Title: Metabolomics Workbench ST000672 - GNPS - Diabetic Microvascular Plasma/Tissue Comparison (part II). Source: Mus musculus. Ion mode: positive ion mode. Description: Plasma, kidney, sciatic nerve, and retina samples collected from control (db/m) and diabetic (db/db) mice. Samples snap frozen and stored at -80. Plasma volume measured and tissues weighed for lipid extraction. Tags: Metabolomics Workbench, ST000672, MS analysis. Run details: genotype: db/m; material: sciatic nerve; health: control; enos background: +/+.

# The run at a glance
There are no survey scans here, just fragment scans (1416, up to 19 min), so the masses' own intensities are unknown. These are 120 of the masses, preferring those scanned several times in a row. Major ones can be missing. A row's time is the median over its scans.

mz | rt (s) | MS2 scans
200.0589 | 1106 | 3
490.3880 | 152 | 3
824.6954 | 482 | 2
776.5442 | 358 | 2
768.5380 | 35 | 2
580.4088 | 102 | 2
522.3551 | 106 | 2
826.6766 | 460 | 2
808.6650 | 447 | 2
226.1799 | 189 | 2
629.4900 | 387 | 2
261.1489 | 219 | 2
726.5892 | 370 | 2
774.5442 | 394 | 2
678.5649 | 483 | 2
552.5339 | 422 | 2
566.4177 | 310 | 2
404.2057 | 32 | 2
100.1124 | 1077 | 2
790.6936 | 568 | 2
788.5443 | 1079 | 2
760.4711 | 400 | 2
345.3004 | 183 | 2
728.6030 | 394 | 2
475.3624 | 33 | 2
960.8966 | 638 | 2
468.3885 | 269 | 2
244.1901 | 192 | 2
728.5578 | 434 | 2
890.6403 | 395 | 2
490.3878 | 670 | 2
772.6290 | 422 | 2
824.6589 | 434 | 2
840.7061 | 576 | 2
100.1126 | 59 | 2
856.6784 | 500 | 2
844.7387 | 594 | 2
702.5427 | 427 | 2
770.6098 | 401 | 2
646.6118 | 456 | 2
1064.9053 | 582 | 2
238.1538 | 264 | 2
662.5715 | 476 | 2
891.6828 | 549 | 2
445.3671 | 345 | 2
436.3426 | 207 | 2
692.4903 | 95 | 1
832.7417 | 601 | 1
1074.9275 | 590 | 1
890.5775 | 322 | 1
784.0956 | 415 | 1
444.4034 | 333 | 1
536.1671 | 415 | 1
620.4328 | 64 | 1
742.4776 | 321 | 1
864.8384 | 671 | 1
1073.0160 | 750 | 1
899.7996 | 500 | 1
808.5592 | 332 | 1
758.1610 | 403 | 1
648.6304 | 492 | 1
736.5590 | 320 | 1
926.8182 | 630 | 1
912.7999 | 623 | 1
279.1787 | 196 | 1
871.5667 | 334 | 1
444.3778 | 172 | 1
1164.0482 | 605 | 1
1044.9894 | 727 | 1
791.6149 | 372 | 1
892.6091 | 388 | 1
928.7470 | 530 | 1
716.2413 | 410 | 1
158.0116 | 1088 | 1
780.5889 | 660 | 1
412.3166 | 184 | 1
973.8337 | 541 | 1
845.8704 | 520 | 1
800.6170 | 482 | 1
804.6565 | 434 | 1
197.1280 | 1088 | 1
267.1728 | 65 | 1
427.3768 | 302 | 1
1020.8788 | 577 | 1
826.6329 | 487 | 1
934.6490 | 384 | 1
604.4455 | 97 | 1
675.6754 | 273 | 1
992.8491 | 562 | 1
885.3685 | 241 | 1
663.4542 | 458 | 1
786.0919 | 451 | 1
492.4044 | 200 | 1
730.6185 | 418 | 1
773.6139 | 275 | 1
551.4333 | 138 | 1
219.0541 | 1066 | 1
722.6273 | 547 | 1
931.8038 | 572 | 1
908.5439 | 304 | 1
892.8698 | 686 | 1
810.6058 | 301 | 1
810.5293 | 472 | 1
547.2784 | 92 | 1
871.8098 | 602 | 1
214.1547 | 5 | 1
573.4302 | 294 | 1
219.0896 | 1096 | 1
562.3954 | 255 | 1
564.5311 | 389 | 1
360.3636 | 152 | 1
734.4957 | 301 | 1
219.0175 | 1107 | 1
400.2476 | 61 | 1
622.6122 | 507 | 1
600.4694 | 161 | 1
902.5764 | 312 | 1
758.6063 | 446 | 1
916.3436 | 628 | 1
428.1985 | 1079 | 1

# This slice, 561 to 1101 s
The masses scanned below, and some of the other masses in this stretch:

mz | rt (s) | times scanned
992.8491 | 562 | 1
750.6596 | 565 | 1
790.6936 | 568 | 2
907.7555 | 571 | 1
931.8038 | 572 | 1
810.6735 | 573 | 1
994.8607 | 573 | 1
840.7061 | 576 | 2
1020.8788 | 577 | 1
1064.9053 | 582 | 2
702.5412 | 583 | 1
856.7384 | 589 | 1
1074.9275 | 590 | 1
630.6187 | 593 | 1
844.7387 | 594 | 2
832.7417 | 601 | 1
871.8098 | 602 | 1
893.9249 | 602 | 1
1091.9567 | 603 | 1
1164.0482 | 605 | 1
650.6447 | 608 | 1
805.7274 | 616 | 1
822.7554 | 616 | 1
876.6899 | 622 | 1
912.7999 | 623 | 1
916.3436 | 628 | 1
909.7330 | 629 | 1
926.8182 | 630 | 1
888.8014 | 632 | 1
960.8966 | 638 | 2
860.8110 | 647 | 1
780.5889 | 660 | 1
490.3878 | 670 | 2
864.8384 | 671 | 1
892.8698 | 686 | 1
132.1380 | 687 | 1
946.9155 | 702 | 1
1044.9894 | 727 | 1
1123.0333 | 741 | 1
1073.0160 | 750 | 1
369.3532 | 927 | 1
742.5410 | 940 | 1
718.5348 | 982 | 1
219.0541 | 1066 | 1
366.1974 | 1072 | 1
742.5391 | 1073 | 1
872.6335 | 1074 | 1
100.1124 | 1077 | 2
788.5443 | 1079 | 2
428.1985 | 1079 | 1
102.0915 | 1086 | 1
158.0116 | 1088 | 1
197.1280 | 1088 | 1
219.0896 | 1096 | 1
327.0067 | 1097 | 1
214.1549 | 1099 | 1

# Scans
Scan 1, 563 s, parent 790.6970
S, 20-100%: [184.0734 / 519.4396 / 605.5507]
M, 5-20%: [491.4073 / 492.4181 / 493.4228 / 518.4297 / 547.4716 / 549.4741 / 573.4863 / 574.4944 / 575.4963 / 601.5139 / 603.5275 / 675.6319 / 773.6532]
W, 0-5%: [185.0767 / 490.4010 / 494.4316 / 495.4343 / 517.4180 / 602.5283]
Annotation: Tentative composition C49H92NO6+.
Peaks: 675.6319 C44H83O4+ loss of C5H9NO2; 605.5507 C39H73O4+ loss of C10H19NO2; 575.4963 C36H65NO4+•; 573.4863 C37H65O4+; 547.4716 C35H63O4+; 519.4396 C33H59O4+

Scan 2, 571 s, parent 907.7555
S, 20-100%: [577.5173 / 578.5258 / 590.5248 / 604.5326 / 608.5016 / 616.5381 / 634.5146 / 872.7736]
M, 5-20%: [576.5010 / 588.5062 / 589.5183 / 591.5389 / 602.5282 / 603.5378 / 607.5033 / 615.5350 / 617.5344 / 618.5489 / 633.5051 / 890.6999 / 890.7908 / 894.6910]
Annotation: Tentative composition C57H99N2O6+. Another ion of the same compound would help confirm this. (p = 0.62).
Peaks: 633.5051 C41H65N2O3+; 618.5489 C39H72NO4+; 617.5344 C43H69O2+; 608.5016 C37H68O6+•; 607.5033 C36H67N2O5+; 604.5326 C38H70NO4+; 603.5378 C39H71O4+; 591.5389 C38H71O4+; 576.5010 C36H66NO4+

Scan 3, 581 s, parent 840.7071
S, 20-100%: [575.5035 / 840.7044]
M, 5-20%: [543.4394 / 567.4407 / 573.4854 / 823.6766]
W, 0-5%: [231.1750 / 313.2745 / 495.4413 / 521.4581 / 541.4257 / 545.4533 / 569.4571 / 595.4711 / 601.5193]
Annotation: Lipid: TG 50:6 (C53H90O6, [M+NH4]+).
Peaks: 840.7044 C53H94NO6+ (precursor); 601.5193 C39H69O4+; 595.4711 C39H63O4+; 575.5035 C37H67O4+; 569.4571 C37H61O4+; 567.4407 C37H59O4+; 543.4394 C35H59O4+; 541.4257 C35H57O4+; 495.4413 C31H59O4+; 231.1750 C16H23O+

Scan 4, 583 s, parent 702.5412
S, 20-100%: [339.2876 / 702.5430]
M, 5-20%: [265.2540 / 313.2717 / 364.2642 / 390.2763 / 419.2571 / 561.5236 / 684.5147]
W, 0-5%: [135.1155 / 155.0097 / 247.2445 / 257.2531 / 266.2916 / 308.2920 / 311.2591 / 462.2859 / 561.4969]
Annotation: The ion is C39H77NO7P+. (p = 1.00). Likely class: Glycerophospholipids.
Peaks: 702.5430 C39H77NO7P+ (precursor); 684.5147 C39H73O7P+•; 561.5236 C37H69O3+ loss of C2H8NO4P; 419.2571 C21H40O6P+; 390.2763 C20H41NO4P+; 311.2591 C19H35O3+; 265.2540 C18H33O+

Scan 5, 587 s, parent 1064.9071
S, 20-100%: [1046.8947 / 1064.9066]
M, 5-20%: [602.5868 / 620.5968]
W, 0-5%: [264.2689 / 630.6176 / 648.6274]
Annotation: C64H122NO10+; most likely C64H121NO10 as [M+H]+. No structure assigned. (p = 0.98). Likely class: Sphingolipids.
Peaks: 1064.9066 C64H122NO10+ (precursor); 1046.8947 C64H120NO9+ loss of H2O; 630.6176 C42H80NO2+; 620.5968 C40H78NO3+; 602.5868 C40H76NO2+; 264.2689 C18H34N+
Chance of each structure for C64H121NO10 [M+H]+: CCCCCCC=CCCCCCCCCCC(=O)OC1C(OCC(NC(=O)C(O)CCCCCCCCCCCCCCCCCCCC)C(O)C=CCCCCCCCCCCCCC)OC(CO)C(O)C1O (0.29); something else (0.71)

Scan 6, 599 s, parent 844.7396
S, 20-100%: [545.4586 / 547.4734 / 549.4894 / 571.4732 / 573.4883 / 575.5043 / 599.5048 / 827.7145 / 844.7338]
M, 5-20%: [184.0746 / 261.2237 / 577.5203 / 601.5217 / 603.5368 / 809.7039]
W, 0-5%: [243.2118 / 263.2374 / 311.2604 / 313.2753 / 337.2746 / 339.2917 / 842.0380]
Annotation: [M+NH4]+ of TG 50:4, C53H94O6 (rule-based lipid annotation).
Peaks: 844.7338 C53H98NO6+ (precursor); 827.7145 C53H95O6+ loss of NH3; 809.7039 C53H93O5+ loss of H2O + NH3; 603.5368 C39H71O4+; 601.5217 C39H69O4+; 599.5048 C39H67O4+; 577.5203 C37H69O4+; 575.5043 C37H67O4+; 573.4883 C37H65O4+; 571.4732 C37H63O4+; 549.4894 C35H65O4+; 547.4734 C35H63O4+; 545.4586 C35H61O4+; 313.2753 C19H37O3+; 261.2237 C18H29O+

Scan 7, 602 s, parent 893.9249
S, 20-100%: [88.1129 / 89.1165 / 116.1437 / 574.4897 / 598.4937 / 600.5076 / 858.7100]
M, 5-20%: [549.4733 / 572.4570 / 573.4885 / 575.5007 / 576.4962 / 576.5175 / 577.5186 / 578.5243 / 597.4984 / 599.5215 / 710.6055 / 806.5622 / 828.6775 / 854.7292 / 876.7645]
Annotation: Fragments with one fitting formula: 116.1437 C7H18N+, 88.1129 C5H14N+. No confident formula. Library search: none.

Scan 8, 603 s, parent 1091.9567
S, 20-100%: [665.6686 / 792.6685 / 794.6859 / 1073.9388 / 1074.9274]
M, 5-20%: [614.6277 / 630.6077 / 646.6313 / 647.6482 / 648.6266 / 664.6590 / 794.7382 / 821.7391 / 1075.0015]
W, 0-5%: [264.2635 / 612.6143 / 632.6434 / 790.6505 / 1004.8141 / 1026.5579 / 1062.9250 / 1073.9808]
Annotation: Tentative composition C66H127N2O9+. Another ion of the same compound would help confirm this. (p = 0.75).
Peaks: 1074.9274 C66H124NO9+ loss of NH3; 821.7391 C50H97N2O6+; 794.6859 C48H92NO7+; 664.6590 C43H86NO3+; 647.6482 C42H83N2O2+; 630.6077 C38H80NO5+; 614.6277 C42H80NO+

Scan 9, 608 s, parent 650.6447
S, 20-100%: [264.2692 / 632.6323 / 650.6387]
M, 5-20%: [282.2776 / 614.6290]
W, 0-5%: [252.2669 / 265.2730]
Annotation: Level 3: Cer 18:1;O2/24:0 | C42H83NO3 | [M+H]+.
Peaks: 632.6323 C42H82NO2+ loss of H2O; 614.6290 C42H80NO+ loss of 2 H2O; 264.2692 C18H34N+

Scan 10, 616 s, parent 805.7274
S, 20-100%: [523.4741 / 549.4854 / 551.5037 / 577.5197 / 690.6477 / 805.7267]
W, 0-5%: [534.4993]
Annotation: The ion is C51H97O6+. Another ion of the same compound would help confirm this.

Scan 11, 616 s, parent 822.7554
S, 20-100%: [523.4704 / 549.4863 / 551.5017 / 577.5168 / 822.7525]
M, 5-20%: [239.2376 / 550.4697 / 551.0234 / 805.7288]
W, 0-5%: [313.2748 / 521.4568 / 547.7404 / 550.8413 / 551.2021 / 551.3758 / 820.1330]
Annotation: Level 3: TG 48:1 | C51H96O6 | [M+NH4]+. Only the total of carbons and double bonds is known.
Peaks: 822.7525 C51H100NO6+ (precursor); 805.7288 C51H97O6+ loss of NH3; 551.5017 C35H67O4+; 549.4863 C35H65O4+; 523.4704 C33H63O4+; 239.2376 C16H31O+

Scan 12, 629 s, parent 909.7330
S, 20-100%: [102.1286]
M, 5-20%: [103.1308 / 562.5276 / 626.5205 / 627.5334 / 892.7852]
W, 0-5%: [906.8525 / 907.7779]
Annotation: The ion is C56H102KO6+. Another ion of the same compound would help confirm this.

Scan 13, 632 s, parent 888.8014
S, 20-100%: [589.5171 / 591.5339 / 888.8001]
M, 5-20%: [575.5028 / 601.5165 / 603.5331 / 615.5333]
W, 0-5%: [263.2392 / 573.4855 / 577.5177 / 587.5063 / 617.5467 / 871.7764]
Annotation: Level 3: TG 53:3 | C56H102O6 | [M+NH4]+.
Peaks: 888.8001 C56H106NO6+ (precursor); 871.7764 C56H103O6+ loss of NH3; 615.5333 C40H71O4+; 603.5331 C39H71O4+; 591.5339 C38H71O4+; 587.5063 C38H67O4+; 577.5177 C37H69O4+; 575.5028 C37H67O4+

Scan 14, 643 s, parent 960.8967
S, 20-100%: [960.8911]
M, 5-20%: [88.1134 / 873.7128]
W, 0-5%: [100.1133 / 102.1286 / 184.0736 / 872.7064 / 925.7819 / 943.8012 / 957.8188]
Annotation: Fragments with one fitting formula: 102.1286 C6H16N+, 100.1133 C6H14N+, 88.1134 C5H14N+. No confident formula. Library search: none.

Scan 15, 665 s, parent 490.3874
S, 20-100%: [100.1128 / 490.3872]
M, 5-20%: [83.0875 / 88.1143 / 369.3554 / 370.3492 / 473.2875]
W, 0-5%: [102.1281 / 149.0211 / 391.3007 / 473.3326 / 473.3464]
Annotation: C30H52NO4+; most likely C30H51NO4 as [M+H]+. No structure assigned. (p = 0.82).
Peaks: 490.3872 C30H52NO4+ (precursor); 391.3007 C28H39O+; 370.3492 C26H44N+ loss of C4H8O4; 369.3554 C27H45+ loss of C3H7NO4; 102.1281 C6H16N+; 100.1128 C6H14N+

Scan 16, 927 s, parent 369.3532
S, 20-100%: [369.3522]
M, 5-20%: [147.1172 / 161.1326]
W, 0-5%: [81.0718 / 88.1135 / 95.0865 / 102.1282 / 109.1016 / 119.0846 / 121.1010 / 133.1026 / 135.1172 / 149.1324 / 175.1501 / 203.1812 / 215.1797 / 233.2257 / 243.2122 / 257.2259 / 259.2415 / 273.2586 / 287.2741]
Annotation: The ion is C27H45+. (p = 1.00). Likely class: Steroids and steroid derivatives.
Peaks: 369.3522 C27H45+ (precursor); 287.2741 C21H35+ loss of C6H10; 273.2586 C20H33+ loss of C7H12; 259.2415 C19H31+ loss of C8H14; 257.2259 C19H29+ loss of C8H16; 243.2122 C18H27+ loss of C9H18; 233.2257 C17H29+ loss of C10H16; 215.1797 C16H23+ loss of C11H22; 203.1812 C15H23+ loss of C12H22; 161.1326 C12H17+; 149.1324 C11H17+; 147.1172 C11H15+; 135.1172 C10H15+; 133.1026 C10H13+; 121.1010 C9H13+; 109.1016 C8H13+; 95.0865 C7H11+
Chance of each structure: 5-beta-cholestan-3-beta,6-beta-diol, CC(C)CCCC(C)C1CCC2C3CC(O)C4CC(O)CCC4(C)C3CCC12C as [M+H-2H2O]+ (0.07); Cholesterol, CC(C)CCCC(C)C1CCC2C3CC=C4CC(O)CCC4(C)C3CCC12C as [M+H-H2O]+ (0.03); something else (0.90)

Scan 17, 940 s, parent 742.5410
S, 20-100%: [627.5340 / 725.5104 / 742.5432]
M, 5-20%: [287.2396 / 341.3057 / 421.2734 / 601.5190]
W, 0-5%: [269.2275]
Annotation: The ion is C41H77NO8P+. (p = 0.95).
Peaks: 742.5432 C41H77NO8P+ (precursor); 725.5104 C41H74O8P+ loss of NH3; 601.5190 C39H69O4+ loss of C2H8NO4P; 421.2734 C21H42O6P+; 341.3057 C21H41O3+; 287.2396 C20H31O+

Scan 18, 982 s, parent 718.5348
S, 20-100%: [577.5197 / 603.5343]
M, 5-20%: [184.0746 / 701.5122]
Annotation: The ion is best explained as C39H77NO8P+.
Peaks: 701.5122 C39H74O8P+ loss of NH3; 577.5197 C37H69O4+ loss of C2H8NO4P; 184.0746 C5H15NO4P+

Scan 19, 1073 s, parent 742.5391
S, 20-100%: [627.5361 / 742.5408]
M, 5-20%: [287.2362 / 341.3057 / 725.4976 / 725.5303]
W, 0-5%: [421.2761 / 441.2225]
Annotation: The ion is C41H77NO8P+. (p = 0.95).
Peaks: 742.5408 C41H77NO8P+ (precursor); 341.3057 C21H41O3+; 287.2362 C20H31O+

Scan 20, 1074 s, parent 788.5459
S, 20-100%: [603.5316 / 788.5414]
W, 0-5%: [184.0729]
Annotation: Level 3: PS 36:2 | C42H78NO10P | [M+H]+.

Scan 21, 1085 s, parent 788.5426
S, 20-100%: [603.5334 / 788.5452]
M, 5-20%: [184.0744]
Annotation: PS 36:2, C42H78NO10P, [M+H]+; phosphatidylserine by its class-specific fragments.
Peaks: 788.5452 C42H79NO10P+ (precursor); 603.5334 C39H71O4+ loss of C3H8NO6P

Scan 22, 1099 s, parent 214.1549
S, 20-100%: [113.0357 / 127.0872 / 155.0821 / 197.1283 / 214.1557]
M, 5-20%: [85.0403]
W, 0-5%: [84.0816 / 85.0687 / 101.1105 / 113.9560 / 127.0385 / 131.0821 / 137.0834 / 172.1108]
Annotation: Tentative composition C10H20N3O2+. (p = 0.74).
Peaks: 214.1557 C10H20N3O2+ (precursor); 197.1283 C10H17N2O2+ loss of NH3; 155.0821 C7H11N2O2+ loss of C3H9N; 131.0821 C5H11N2O2+ loss of C5H9N; 127.0872 C6H11N2O+ loss of C4H9NO; 113.0357 C4H5N2O2+ loss of C6H15N; 85.0403 C3H5N2O+ loss of C7H15NO; 84.0816 C5H10N+ loss of C5H10N2O2

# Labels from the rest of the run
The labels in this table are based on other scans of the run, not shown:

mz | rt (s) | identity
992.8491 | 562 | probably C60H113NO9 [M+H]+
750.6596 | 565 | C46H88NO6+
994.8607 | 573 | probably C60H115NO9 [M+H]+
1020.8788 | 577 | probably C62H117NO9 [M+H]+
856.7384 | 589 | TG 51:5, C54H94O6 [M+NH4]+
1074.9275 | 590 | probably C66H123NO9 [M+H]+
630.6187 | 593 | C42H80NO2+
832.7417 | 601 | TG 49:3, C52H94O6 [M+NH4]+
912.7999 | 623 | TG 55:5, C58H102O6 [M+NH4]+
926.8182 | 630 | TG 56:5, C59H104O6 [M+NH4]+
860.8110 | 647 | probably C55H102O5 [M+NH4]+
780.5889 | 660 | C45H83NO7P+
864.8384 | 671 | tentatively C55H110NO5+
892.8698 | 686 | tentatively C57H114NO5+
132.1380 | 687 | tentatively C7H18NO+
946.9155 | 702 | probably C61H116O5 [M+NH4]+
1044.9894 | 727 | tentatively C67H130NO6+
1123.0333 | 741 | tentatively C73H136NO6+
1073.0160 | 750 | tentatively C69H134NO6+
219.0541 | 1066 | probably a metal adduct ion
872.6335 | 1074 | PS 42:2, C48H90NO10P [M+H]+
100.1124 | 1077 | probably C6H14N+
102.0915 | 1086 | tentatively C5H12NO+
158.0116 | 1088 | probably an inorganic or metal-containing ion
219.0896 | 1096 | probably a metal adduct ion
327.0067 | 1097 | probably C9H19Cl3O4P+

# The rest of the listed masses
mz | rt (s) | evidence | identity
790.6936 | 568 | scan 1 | tentatively C49H92NO6+
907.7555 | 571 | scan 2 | tentatively C57H99N2O6+
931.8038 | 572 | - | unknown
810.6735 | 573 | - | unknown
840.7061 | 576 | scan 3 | TG 50:6, C53H90O6 [M+NH4]+
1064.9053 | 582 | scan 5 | probably C64H121NO10 [M+H]+
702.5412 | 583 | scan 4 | C39H77NO7P+
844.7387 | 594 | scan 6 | TG 50:4, C53H94O6 [M+NH4]+
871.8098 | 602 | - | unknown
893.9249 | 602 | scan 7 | unknown
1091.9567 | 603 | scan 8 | tentatively C66H127N2O9+
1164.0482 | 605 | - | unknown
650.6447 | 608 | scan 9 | Cer 18:1;O2/24:0, C42H83NO3 [M+H]+
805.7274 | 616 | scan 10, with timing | probably [M+H]+ of the molecule that gives 822.7554 (TG 48:1)
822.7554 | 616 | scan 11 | TG 48:1, C51H96O6 [M+NH4]+
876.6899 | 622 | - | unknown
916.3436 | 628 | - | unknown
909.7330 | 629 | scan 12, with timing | probably [M+K]+ of the molecule that gives 888.8014 (TG 53:3)
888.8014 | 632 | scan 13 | TG 53:3, C56H102O6 [M+NH4]+
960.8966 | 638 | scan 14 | unknown
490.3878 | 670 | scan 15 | probably C30H51NO4 [M+H]+
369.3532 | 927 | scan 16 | C27H45+
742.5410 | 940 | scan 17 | C41H77NO8P+
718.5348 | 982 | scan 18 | C39H77NO8P+
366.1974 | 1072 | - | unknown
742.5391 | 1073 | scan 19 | C41H77NO8P+
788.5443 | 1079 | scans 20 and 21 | PS 36:2, C42H78NO10P [M+H]+
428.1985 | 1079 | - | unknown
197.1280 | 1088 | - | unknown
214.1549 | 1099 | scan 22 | tentatively C10H20N3O2+

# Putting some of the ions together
- At 616 s, 2 masses probably come from one molecule, TG 48:1 (C51H96O6): 822.7554 [M+NH4]+ and 805.7274 [M+H]+.
- At 632 s, 2 masses probably come from one molecule, TG 53:3 (C56H102O6): 888.8014 [M+NH4]+ and 909.7330 [M+K]+.